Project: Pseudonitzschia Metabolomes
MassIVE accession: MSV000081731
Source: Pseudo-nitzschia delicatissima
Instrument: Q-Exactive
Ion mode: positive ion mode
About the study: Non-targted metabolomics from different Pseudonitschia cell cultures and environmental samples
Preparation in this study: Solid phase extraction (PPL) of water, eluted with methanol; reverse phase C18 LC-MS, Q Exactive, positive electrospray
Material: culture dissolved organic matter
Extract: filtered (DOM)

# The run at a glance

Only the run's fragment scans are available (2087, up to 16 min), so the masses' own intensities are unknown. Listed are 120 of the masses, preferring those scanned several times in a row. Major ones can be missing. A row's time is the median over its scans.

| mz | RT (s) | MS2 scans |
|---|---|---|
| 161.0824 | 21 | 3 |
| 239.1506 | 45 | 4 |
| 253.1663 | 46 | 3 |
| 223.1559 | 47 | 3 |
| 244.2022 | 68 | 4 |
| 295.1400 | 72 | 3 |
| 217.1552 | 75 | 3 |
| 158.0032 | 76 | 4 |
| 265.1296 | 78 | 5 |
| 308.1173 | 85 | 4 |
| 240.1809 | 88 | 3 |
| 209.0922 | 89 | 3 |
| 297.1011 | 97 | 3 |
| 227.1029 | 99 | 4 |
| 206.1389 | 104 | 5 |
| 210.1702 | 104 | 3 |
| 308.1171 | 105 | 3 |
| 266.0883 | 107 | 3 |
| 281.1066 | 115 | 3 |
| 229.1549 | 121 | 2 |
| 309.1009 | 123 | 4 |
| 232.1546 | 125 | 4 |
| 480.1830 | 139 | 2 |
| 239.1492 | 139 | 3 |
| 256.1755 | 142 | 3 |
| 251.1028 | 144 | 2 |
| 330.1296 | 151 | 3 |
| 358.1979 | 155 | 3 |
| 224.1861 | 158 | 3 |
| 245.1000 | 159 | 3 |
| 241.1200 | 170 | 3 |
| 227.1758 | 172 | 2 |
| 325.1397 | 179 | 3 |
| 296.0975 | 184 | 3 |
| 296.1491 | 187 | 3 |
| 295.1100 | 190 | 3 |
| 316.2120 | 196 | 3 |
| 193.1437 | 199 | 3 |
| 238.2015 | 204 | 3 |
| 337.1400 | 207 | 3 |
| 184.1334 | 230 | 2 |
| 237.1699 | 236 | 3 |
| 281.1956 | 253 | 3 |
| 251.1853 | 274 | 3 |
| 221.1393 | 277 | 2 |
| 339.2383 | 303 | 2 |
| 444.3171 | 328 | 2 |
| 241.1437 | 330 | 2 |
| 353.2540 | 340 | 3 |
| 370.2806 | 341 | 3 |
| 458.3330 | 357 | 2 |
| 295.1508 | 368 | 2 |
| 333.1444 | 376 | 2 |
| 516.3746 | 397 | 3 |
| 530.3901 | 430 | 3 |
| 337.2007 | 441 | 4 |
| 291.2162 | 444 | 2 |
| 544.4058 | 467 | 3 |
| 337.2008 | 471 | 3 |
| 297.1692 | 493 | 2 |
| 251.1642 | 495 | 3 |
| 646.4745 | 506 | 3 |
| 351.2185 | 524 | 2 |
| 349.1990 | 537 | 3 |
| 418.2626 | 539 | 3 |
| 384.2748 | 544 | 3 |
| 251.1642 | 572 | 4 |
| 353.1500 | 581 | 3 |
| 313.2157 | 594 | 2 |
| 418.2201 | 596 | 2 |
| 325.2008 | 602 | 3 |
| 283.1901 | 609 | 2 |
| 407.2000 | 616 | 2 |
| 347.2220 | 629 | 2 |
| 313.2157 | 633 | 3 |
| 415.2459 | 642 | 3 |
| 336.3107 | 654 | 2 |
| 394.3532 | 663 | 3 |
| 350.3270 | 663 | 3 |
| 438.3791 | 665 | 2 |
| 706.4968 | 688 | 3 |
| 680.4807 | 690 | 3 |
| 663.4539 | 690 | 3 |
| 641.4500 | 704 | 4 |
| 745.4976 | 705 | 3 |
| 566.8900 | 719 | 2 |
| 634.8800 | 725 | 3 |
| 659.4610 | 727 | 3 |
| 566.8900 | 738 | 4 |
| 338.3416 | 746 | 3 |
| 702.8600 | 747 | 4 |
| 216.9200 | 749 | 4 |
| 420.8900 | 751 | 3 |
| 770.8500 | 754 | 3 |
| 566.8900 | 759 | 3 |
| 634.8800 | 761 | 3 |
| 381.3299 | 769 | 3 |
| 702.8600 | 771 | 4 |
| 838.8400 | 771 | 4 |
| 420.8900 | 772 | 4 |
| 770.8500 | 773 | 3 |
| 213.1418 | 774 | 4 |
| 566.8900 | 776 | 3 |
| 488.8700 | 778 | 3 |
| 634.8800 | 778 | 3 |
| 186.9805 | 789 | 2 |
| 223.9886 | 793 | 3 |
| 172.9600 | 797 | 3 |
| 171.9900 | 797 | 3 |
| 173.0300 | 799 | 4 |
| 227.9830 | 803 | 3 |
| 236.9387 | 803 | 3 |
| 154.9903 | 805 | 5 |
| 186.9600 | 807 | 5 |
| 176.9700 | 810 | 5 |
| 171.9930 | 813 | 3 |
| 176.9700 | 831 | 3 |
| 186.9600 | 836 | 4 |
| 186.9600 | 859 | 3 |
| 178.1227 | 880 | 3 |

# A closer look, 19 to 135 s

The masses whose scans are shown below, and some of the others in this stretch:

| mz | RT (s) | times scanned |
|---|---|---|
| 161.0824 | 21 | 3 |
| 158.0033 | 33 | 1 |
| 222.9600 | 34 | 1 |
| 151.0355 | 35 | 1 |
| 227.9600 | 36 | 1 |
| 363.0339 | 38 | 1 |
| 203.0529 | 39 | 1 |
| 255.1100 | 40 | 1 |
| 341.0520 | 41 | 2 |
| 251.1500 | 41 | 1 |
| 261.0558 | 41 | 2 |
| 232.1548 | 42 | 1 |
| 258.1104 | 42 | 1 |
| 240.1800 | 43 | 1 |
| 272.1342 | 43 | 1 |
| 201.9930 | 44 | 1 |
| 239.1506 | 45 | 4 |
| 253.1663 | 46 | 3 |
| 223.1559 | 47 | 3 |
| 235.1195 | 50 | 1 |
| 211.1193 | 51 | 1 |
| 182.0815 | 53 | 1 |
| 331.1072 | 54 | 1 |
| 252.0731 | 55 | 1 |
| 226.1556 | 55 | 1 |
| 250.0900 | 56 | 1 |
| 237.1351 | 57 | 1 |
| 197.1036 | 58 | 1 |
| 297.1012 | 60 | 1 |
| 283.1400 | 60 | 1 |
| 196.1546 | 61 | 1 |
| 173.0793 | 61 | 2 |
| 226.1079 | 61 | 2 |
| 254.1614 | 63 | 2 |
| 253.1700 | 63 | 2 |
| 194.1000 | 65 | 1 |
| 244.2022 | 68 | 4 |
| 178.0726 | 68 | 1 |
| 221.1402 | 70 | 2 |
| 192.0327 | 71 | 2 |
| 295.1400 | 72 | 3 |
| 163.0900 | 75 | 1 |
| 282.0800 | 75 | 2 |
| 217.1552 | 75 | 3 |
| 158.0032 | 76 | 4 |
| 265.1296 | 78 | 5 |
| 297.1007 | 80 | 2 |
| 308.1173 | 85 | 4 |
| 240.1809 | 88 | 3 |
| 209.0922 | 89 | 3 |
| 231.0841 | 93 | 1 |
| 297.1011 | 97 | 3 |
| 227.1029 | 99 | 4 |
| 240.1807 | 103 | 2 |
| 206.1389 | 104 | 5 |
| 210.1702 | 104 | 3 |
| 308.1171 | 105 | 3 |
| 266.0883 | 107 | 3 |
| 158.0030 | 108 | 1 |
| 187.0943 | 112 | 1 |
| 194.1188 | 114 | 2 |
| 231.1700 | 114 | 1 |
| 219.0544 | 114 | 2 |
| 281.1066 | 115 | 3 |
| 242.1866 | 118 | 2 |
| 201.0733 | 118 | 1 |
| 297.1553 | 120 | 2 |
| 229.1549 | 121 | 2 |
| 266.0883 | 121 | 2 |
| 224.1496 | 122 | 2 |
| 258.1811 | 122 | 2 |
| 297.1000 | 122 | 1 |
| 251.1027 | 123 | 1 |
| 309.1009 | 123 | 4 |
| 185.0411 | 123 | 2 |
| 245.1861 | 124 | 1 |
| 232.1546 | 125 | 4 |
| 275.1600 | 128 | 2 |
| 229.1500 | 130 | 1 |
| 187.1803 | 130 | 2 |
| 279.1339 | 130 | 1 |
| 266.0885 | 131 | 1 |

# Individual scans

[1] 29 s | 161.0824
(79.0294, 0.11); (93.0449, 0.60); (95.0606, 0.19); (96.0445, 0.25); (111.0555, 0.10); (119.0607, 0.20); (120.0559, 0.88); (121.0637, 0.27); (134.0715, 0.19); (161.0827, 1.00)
The ion is C8H9N4+.
Assigned peaks: 161.0827 precursor; 134.0715 C7H8N3+ (HCN lost); 121.0637 C6H7N3+•; 120.0559 C6H6N3+ (C2H3N lost); 119.0607 C7H7N2+ (CH2N2 lost); 95.0606 C5H7N2+ (C3H2N2 lost); 93.0449 C5H5N2+ (C3H4N2 lost); 79.0294 C4H3N2+ (C4H6N2 lost)

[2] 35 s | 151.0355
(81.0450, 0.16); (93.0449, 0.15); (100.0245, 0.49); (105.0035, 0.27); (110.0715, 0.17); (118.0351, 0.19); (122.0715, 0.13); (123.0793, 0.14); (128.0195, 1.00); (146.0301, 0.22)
Reads as magnesium adduct ion (MgC5H7N2O2+).

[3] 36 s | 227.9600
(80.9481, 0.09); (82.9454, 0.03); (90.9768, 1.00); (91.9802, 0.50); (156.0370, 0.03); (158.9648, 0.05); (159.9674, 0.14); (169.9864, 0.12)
Reads as inorganic or metal-containing ion.

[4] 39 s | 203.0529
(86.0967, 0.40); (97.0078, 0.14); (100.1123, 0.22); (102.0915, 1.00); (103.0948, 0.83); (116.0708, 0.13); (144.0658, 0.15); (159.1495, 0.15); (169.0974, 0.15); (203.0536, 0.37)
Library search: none. No confident formula.

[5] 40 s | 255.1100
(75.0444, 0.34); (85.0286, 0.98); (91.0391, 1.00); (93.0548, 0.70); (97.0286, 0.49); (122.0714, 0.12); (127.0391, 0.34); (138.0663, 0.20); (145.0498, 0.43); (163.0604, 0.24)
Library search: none. No confident formula. Fragments with one fitting formula: 138.0663 C6H8N3O+, 122.0714 C6H8N3+, 97.0286 C5H5O2+, 93.0548 C3H9O3+, 91.0391 C3H7O3+, 85.0286 C4H5O2+, 75.0444 C3H7O2+.

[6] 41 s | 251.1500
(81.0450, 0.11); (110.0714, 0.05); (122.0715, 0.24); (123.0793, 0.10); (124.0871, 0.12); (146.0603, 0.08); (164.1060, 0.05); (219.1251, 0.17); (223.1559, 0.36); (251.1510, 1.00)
The ion is C12H19N4O2+. Likely class: Diazines.
Assigned peaks: 251.1510 precursor; 223.1559 C11H19N4O+ (CO lost); 219.1251 C11H15N4O+ (CH4O lost); 164.1060 C8H12N4+•; 146.0603 C9H8NO+; 124.0871 C6H10N3+; 123.0793 C6H9N3+•; 122.0715 C6H8N3+; 110.0714 C5H8N3+; 81.0450 C4H5N2+

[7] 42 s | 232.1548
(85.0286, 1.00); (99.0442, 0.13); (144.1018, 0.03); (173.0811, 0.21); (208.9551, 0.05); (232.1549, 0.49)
acylcarnitine; CAR 4:0; C11H21NO4; [M+H]+.
Assigned peaks: 232.1549 precursor; 173.0811 C8H13O4+ (C3H9N lost); 99.0442 C5H7O2+; 85.0286 C4H5O2+

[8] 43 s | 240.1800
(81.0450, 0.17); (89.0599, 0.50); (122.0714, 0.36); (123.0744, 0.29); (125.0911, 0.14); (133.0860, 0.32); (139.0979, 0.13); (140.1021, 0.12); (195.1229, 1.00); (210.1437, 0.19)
The ion is C10H26NO5+. This scan alone may not settle the call.

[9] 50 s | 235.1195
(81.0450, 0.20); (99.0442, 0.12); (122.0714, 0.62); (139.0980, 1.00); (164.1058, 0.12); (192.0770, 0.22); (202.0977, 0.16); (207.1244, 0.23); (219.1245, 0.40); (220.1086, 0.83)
Best ion formula, uncertain: C11H15N4O2+.
Assigned peaks: 207.1244 C10H15N4O+ (CO lost); 192.0770 C9H10N3O2+ (C2H5N lost); 164.1058 C8H12N4+•; 139.0980 C6H11N4+ (C5H4O2 lost); 122.0714 C6H8N3+; 99.0442 C5H7O2+; 81.0450 C4H5N2+
Possible structures for C11H14N4O2 [M+H]+ (probability): 25% Cyclo(his-pro), O=C1C(Cc2cnc[nH]2)N=C(O)C2CCCN12; 75% something else

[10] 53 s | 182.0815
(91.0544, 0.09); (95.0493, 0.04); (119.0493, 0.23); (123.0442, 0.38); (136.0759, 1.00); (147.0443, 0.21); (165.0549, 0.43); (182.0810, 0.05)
Level 2: Tyrosine | C9H11NO3 | [M+H]+ | NC(Cc1ccc(O)cc1)C(=O)O. Class: Organic acids and derivatives / Carboxylic acids and derivatives.
Assigned peaks: 182.0810 precursor; 165.0549 C9H9O3+ (NH3 lost); 147.0443 C9H7O2+ (H2O + NH3 lost); 136.0759 C8H10NO+ (CH2O2 lost); 123.0442 C7H7O2+ (C2H5NO lost); 119.0493 C8H7O+ (CH5NO2 lost); 95.0493 C6H7O+ (C3H5NO2 lost); 91.0544 C7H7+ (C2H5NO3 lost)

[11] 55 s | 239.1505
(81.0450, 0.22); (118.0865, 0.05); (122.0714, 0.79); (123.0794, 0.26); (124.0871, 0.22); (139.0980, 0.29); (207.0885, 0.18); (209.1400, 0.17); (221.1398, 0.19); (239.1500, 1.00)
The ion is C11H19N4O2+. Likely class: Diazines.
Assigned peaks: 239.1500 precursor; 209.1400 C10H17N4O+ (CH2O lost); 139.0980 C6H11N4+; 124.0871 C6H10N3+; 123.0794 C6H9N3+•; 122.0714 C6H8N3+; 118.0865 C5H12NO2+; 81.0450 C4H5N2+

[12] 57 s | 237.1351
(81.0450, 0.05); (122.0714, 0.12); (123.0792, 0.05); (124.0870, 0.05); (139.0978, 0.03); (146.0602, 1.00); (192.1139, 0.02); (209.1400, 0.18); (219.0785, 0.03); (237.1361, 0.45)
The ion is C11H17N4O2+. This scan alone may not settle the call.
Assigned peaks: 237.1361 precursor; 209.1400 C10H17N4O+ (CO lost); 146.0602 C9H8NO+ (C2H9N3O lost); 124.0870 C6H10N3+; 122.0714 C6H8N3+; 81.0450 C4H5N2+

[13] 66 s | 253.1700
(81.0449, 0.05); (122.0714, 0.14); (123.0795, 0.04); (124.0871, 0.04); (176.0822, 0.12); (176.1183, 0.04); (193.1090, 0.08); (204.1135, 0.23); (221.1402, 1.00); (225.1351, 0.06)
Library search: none. No confident formula. Fragments with one fitting formula: 81.0449 C4H5N2+.

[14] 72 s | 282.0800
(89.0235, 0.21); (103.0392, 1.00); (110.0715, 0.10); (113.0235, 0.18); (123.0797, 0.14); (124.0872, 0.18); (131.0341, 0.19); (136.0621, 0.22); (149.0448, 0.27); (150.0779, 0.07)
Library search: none. No confident formula. Fragments with one fitting formula: 136.0621 C5H6N5+, 131.0341 C5H7O4+, 113.0235 C5H5O3+, 103.0392 C4H7O3+, 89.0235 C3H5O3+. Often a marker: 136.0621 (protonated adenine); isomers are possible.

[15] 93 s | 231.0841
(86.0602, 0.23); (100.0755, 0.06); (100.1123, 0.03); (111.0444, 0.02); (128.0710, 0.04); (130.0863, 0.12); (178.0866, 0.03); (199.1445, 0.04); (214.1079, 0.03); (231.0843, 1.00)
Best ion formula, uncertain: C8H16NaO6+. This spectrum alone may not be enough to confirm it.

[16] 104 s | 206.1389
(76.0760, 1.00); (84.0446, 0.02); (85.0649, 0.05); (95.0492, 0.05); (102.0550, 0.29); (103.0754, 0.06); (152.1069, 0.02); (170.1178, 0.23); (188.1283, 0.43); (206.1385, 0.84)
[M+H]+, C9H19NO4, C(C)(C)(CO)C(O)C(=O)NCCCO, Dexpanthenol [level 2]. Belongs to Lipids and lipid-like molecules > Fatty Acyls.
Assigned peaks: 206.1385 precursor; 188.1283 C9H18NO3+ (H2O lost); 170.1178 C9H16NO2+ (2 H2O lost); 152.1069 C9H14NO+ (3 H2O lost); 103.0754 C5H11O2+; 102.0550 C4H8NO2+; 95.0492 C6H7O+; 85.0649 C5H9O+; 84.0446 C4H6NO+; 76.0760 C3H10NO+

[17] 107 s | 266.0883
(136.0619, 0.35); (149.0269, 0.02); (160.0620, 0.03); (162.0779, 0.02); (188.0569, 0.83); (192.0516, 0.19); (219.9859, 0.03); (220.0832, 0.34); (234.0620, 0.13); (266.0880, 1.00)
Ion C10H12N5O4+, likely [M+H]+ of C10H11N5O4; structure open. Likely class: Carboxylic acids and derivatives.
Assigned peaks: 266.0880 precursor; 234.0620 C9H8N5O3+ (CH4O lost); 220.0832 C9H10N5O2+ (CH2O2 lost); 192.0516 C7H6N5O2+ (C3H6O2 lost); 188.0569 C8H6N5O+ (C2H6O3 lost); 160.0620 C7H6N5+; 136.0619 C5H6N5+
Possible structures for C10H11N5O4 [M+H]+ (probability): 10% COC(=O)CC(Nc1ncnc2nc[nH]c12)C(=O)O (in silico); 4% 2-(7H-purin-6-ylamino)pentanedioic acid, O=C(O)CCC(Nc1ncnc2nc[nH]c12)C(=O)O; 86% something else

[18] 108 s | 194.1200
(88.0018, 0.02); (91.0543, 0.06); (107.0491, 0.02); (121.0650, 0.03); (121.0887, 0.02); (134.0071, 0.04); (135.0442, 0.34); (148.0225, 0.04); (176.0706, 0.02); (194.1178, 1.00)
The ion is C11H16NO2+.
Assigned peaks: 194.1178 precursor; 135.0442 C8H7O2+ (C3H9N lost); 121.0650 C8H9O+ (C3H7NO lost); 107.0491 C7H7O+ (C4H9NO lost); 91.0543 C7H7+

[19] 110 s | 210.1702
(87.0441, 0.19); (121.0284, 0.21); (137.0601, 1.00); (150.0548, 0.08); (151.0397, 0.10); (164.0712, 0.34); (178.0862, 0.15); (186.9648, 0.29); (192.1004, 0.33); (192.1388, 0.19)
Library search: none. No confident formula.

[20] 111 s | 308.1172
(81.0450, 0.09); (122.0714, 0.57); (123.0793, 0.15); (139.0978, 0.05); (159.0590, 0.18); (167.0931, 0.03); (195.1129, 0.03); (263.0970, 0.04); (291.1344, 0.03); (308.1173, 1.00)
The ion is C13H18N5O2S+.
Assigned peaks: 308.1173 precursor; 263.0970 C12H15N4OS+ (CH3NO lost); 195.1129 C10H15N2O2+; 167.0931 C7H11N4O+; 159.0590 C6H11N2OS+; 139.0978 C6H11N4+; 123.0793 C6H9N3+•; 122.0714 C6H8N3+; 81.0450 C4H5N2+

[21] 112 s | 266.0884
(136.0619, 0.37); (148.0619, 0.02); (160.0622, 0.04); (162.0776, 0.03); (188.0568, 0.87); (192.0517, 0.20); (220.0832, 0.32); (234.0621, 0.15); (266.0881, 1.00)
Ion C10H12N5O4+, likely [M+H]+ of C10H11N5O4; structure open. Likely class: Carboxylic acids and derivatives.
Assigned peaks: 266.0881 precursor; 234.0621 C9H8N5O3+ (CH4O lost); 220.0832 C9H10N5O2+ (CH2O2 lost); 192.0517 C7H6N5O2+ (C3H6O2 lost); 188.0568 C8H6N5O+ (C2H6O3 lost); 160.0622 C7H6N5+; 136.0619 C5H6N5+
Possible structures for C10H11N5O4 [M+H]+ (probability): 10% COC(=O)CC(Nc1ncnc2nc[nH]c12)C(=O)O (in silico); 4% 2-(7H-purin-6-ylamino)pentanedioic acid, O=C(O)CCC(Nc1ncnc2nc[nH]c12)C(=O)O; 86% something else

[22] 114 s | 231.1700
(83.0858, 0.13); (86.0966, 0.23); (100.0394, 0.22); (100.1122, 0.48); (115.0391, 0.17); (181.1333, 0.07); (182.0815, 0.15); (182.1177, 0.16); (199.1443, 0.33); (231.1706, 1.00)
Ion C11H23N2O3+, likely [M+H]+ of C11H22N2O3; structure open.
Assigned peaks: 231.1706 precursor; 199.1443 C10H19N2O2+ (CH4O lost); 182.1177 C10H16NO2+; 181.1333 C10H17N2O+; 115.0391 C5H7O3+; 100.1122 C6H14N+; 100.0394 C4H6NO2+; 86.0966 C5H12N+; 83.0858 C6H11+
Possible structures for C11H22N2O3 [M+H]+ (probability): 44% methyl 4-(6-aminohexylamino)-4-oxobutanoate, COC(=O)CCC(=O)NCCCCCCN; 56% something else

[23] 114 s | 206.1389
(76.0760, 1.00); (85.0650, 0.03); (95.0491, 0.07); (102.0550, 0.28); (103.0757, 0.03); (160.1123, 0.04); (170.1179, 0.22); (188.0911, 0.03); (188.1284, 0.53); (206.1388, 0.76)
Tentative: Dexpanthenol (C9H19NO4, [M+H]+), C(O)(C(=O)NCCCO)C(C)(C)CO, or a close isomer.
Assigned peaks: 206.1388 precursor; 188.1284 C9H18NO3+ (H2O lost); 170.1179 C9H16NO2+ (2 H2O lost); 103.0757 C5H11O2+; 102.0550 C4H8NO2+; 95.0491 C6H7O+; 85.0650 C5H9O+; 76.0760 C3H10NO+

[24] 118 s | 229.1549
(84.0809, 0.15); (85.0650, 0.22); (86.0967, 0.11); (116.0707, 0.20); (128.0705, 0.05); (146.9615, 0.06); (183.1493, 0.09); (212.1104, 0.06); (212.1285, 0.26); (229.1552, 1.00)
Ion C11H21N2O3+, likely [M+H]+ of C11H20N2O3; structure open. Likely class: Carboxylic acids and derivatives.
Assigned peaks: 229.1552 precursor; 212.1285 C11H18NO3+ (NH3 lost); 183.1493 C10H19N2O+ (CH2O2 lost); 128.0705 C6H10NO2+; 116.0707 C5H10NO2+; 86.0967 C5H12N+; 85.0650 C5H9O+; 84.0809 C5H10N+

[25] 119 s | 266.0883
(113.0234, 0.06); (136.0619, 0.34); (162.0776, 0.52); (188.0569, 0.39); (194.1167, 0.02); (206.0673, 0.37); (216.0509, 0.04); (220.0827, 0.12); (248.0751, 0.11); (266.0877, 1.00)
Ion C10H12N5O4+, likely [M+H]+ of C10H11N5O4; structure open. Likely class: Carboxylic acids and derivatives.
Assigned peaks: 266.0877 precursor; 220.0827 C9H10N5O2+ (CH2O2 lost); 216.0509 C9H6N5O2+; 206.0673 C8H8N5O2+ (C2H4O2 lost); 188.0569 C8H6N5O+ (C2H6O3 lost); 162.0776 C7H8N5+; 136.0619 C5H6N5+; 113.0234 C5H5O3+

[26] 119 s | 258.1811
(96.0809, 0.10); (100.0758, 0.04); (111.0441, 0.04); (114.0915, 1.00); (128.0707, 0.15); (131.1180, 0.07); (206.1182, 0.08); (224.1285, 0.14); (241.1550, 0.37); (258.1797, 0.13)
Ion C12H24N3O3+, likely [M+H]+ of C12H23N3O3; structure open.
Assigned peaks: 258.1797 precursor; 241.1550 C12H21N2O3+ (NH3 lost); 131.1180 C6H15N2O+; 128.0707 C6H10NO2+; 114.0915 C6H12NO+; 100.0758 C5H10NO+; 96.0809 C6H10N+
Possible structures for C12H23N3O3 [M+H]+ (probability): 18% NC(=O)CCCCCNC(=O)CCCCC(N)=O (in silico); 82% something else

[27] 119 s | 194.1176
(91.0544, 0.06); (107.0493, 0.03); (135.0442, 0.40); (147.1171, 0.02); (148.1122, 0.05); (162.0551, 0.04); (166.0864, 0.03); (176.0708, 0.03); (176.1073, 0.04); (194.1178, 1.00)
Ion C11H16NO2+, likely [M+H]+ of C11H15NO2; structure open.
Assigned peaks: 194.1178 precursor; 176.1073 C11H14NO+ (H2O lost); 166.0864 C9H12NO2+ (C2H4 lost); 148.1122 C10H14N+ (CH2O2 lost); 135.0442 C8H7O2+ (C3H9N lost); 107.0493 C7H7O+ (C4H9NO lost); 91.0544 C7H7+
Possible structures for C11H15NO2 [M+H]+ (probability): 14% 2-phenyl-2-(propylamino)acetic acid, CCCNC(C(=O)O)c1ccccc1; 7% 2-phenyl-2-(trimethylazaniumyl)acetate, C[N+](C)(C)C(C(=O)[O-])c1ccccc1; 79% something else

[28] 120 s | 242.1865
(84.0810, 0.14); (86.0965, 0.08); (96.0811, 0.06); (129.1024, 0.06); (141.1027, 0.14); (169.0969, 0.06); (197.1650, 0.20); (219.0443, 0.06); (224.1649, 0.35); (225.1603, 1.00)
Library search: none. No confident formula. Neutral losses: NH3 to 225.1603, CH3NO to 197.1650. Fragments with one fitting formula: 141.1027 C7H13N2O+, 129.1024 C6H13N2O+, 96.0811 C6H10N+, 86.0965 C5H12N+, 84.0810 C5H10N+.

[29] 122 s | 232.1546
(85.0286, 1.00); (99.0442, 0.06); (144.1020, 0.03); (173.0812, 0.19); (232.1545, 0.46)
Fragments are those of a acylcarnitine. Mass fits CAR 4:0, C11H21NO4, as [M+H]+.
Assigned peaks: 232.1545 precursor; 173.0812 C8H13O4+ (C3H9N lost); 99.0442 C5H7O2+; 85.0286 C4H5O2+

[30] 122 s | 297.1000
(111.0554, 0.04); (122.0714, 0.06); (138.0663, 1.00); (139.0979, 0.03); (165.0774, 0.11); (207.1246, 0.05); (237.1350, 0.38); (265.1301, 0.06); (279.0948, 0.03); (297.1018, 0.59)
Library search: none. No confident formula. Fragments with one fitting formula: 138.0663 C6H8N3O+, 122.0714 C6H8N3+.

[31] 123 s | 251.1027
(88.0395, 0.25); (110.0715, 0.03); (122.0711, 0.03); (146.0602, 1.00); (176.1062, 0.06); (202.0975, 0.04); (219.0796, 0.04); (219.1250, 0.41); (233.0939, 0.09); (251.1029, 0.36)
Best ion formula, uncertain: C12H15N2O4+. This scan alone may not settle the call.
Assigned peaks: 251.1029 precursor; 146.0602 C9H8NO+; 88.0395 C3H6NO2+
Possible structures for C12H14N2O4 [M+H]+ (probability): 10% 2-acetamido-4-(2-aminophenyl)-4-oxobutanoic acid, CC(=O)NC(CC(=O)c1ccccc1N)C(=O)O; 90% something else

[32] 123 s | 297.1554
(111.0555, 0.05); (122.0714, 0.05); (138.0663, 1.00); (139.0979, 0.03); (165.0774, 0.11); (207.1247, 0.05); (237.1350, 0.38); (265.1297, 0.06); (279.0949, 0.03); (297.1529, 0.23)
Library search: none. Candidate ion formulas, none certain: C13H21N4O4+ 0.47. Neutral losses: C2H4O2 to 237.1350. Fragments with one fitting formula: 138.0663 C6H8N3O+.

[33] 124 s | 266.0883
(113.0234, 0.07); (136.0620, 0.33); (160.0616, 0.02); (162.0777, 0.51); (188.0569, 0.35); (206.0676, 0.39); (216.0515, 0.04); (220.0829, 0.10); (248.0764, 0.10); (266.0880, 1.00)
Ion C10H12N5O4+, likely [M+H]+ of C10H11N5O4; structure open. Likely class: Carboxylic acids and derivatives.
Assigned peaks: 266.0880 precursor; 220.0829 C9H10N5O2+ (CH2O2 lost); 216.0515 C9H6N5O2+; 206.0676 C8H8N5O2+ (C2H4O2 lost); 188.0569 C8H6N5O+ (C2H6O3 lost); 162.0777 C7H8N5+; 136.0620 C5H6N5+; 113.0234 C5H5O3+

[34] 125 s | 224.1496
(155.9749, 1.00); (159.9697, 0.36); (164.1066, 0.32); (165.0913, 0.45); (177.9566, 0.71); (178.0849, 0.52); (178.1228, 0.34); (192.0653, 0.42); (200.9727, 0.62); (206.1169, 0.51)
Best ion formula, uncertain: C9H22NO5+. This ion alone may not settle the call.

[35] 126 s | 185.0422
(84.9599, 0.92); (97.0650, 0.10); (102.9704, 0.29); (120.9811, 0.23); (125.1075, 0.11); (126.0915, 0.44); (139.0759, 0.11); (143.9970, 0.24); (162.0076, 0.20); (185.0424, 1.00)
Best ion formula, uncertain: C6H10NaO5+. This spectrum alone may not be enough to confirm it. Some main peaks are unassigned, so the spectrum may be mixed.

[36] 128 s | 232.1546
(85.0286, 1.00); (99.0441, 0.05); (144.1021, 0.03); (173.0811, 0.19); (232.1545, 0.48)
Fragments are those of a acylcarnitine. Mass fits CAR 4:0, C11H21NO4, as [M+H]+.
Assigned peaks: 232.1545 precursor; 173.0811 C8H13O4+ (C3H9N lost); 99.0441 C5H7O2+; 85.0286 C4H5O2+

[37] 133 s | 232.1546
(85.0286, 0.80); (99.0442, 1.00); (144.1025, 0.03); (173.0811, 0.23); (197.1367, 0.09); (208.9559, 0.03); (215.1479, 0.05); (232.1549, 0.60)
acylcarnitine; CAR 4:0; C11H21NO4; [M+H]+.
Assigned peaks: 232.1549 precursor; 173.0811 C8H13O4+ (C3H9N lost); 99.0442 C5H7O2+; 85.0286 C4H5O2+

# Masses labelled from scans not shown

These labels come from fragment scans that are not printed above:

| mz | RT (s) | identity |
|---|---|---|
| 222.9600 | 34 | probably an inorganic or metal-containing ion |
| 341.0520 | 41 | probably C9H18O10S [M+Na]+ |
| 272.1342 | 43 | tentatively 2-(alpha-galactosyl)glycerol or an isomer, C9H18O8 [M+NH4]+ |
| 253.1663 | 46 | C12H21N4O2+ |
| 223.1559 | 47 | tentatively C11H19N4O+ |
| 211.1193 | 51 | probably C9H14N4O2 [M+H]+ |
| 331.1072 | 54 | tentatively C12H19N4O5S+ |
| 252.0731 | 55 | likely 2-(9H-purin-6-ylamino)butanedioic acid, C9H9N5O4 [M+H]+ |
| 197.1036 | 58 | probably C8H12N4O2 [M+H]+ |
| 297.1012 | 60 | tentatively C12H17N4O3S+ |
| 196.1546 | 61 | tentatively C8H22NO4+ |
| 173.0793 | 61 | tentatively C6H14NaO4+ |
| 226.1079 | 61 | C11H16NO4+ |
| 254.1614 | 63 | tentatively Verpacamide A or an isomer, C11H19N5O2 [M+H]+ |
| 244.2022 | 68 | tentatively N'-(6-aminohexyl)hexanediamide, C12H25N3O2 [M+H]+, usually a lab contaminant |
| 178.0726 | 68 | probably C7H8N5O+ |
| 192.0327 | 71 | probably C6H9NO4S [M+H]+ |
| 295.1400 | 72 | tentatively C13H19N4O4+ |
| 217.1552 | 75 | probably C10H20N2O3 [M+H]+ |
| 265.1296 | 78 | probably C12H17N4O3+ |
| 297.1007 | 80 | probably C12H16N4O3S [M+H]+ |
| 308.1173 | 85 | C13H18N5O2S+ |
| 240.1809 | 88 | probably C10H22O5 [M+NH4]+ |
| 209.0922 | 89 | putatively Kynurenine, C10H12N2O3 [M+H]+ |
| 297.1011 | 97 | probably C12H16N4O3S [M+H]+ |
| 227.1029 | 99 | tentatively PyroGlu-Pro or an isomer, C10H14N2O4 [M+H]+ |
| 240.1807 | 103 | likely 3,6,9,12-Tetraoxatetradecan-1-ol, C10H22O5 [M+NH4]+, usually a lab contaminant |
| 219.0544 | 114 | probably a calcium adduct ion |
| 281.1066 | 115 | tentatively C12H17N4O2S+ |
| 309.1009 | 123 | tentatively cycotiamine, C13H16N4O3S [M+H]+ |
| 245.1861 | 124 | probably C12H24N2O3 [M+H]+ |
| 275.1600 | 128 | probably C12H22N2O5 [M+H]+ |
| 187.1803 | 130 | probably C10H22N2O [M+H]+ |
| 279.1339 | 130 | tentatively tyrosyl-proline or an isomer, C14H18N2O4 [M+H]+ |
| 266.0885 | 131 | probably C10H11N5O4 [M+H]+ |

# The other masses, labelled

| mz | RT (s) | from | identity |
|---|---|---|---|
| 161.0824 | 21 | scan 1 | C8H9N4+ |
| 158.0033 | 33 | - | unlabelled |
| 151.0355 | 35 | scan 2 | probably a magnesium adduct ion |
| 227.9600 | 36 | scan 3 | probably an inorganic or metal-containing ion |
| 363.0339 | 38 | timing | probably [M+2Na-H]+ of the molecule that gives 341.0520 (C9H18O10S) |
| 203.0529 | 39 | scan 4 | unlabelled |
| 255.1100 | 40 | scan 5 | unlabelled |
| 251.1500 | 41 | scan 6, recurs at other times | C12H19N4O2+ (perhaps background, or a peak's tail) |
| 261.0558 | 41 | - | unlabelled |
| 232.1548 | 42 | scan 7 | CAR 4:0, C11H21NO4 [M+H]+ |
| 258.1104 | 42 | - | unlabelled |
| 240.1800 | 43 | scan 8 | probably C10H26NO5+ |
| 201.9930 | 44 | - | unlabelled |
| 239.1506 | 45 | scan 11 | C11H19N4O2+ |
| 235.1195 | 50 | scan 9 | tentatively C11H15N4O2+ |
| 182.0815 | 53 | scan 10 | putatively Tyrosine, C9H11NO3 [M+H]+ |
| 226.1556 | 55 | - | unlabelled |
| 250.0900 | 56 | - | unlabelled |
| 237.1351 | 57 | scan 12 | probably C11H17N4O2+ |
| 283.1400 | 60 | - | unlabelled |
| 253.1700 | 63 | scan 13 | unlabelled |
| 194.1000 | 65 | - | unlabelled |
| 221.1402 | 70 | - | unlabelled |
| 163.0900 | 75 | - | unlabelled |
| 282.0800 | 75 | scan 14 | unlabelled |
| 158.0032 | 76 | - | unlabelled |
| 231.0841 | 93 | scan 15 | tentatively C8H16NaO6+ |
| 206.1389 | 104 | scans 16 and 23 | putatively Dexpanthenol, C9H19NO4 [M+H]+ |
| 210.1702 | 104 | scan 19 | unlabelled |
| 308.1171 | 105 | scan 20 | C13H18N5O2S+ |
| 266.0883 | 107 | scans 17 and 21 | probably C10H11N5O4 [M+H]+ |
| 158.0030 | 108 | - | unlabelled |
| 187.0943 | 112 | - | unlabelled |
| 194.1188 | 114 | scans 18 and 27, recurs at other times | probably C11H15NO2 [M+H]+ (perhaps background, or a peak's tail) |
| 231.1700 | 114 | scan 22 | probably C11H22N2O3 [M+H]+ |
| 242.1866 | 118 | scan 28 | unlabelled |
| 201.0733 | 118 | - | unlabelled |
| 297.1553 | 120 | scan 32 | unlabelled |
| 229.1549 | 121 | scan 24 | probably C11H20N2O3 [M+H]+ |
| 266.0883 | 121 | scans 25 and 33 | probably C10H11N5O4 [M+H]+ |
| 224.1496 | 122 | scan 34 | tentatively C9H22NO5+ |
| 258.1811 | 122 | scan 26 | probably C12H23N3O3 [M+H]+ |
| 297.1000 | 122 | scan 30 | unlabelled |
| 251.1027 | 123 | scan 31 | tentatively C12H15N2O4+ |
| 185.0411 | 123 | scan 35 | tentatively C6H10NaO5+ (the spectrum may be mixed) |
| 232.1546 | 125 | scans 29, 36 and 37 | CAR 4:0, C11H21NO4 [M+H]+ |
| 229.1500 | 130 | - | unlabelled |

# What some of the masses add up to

- At 41 s, 2 masses probably come from one molecule, C9H18O10S: 341.0520 [M+Na]+ and 363.0339 [M+2Na-H]+.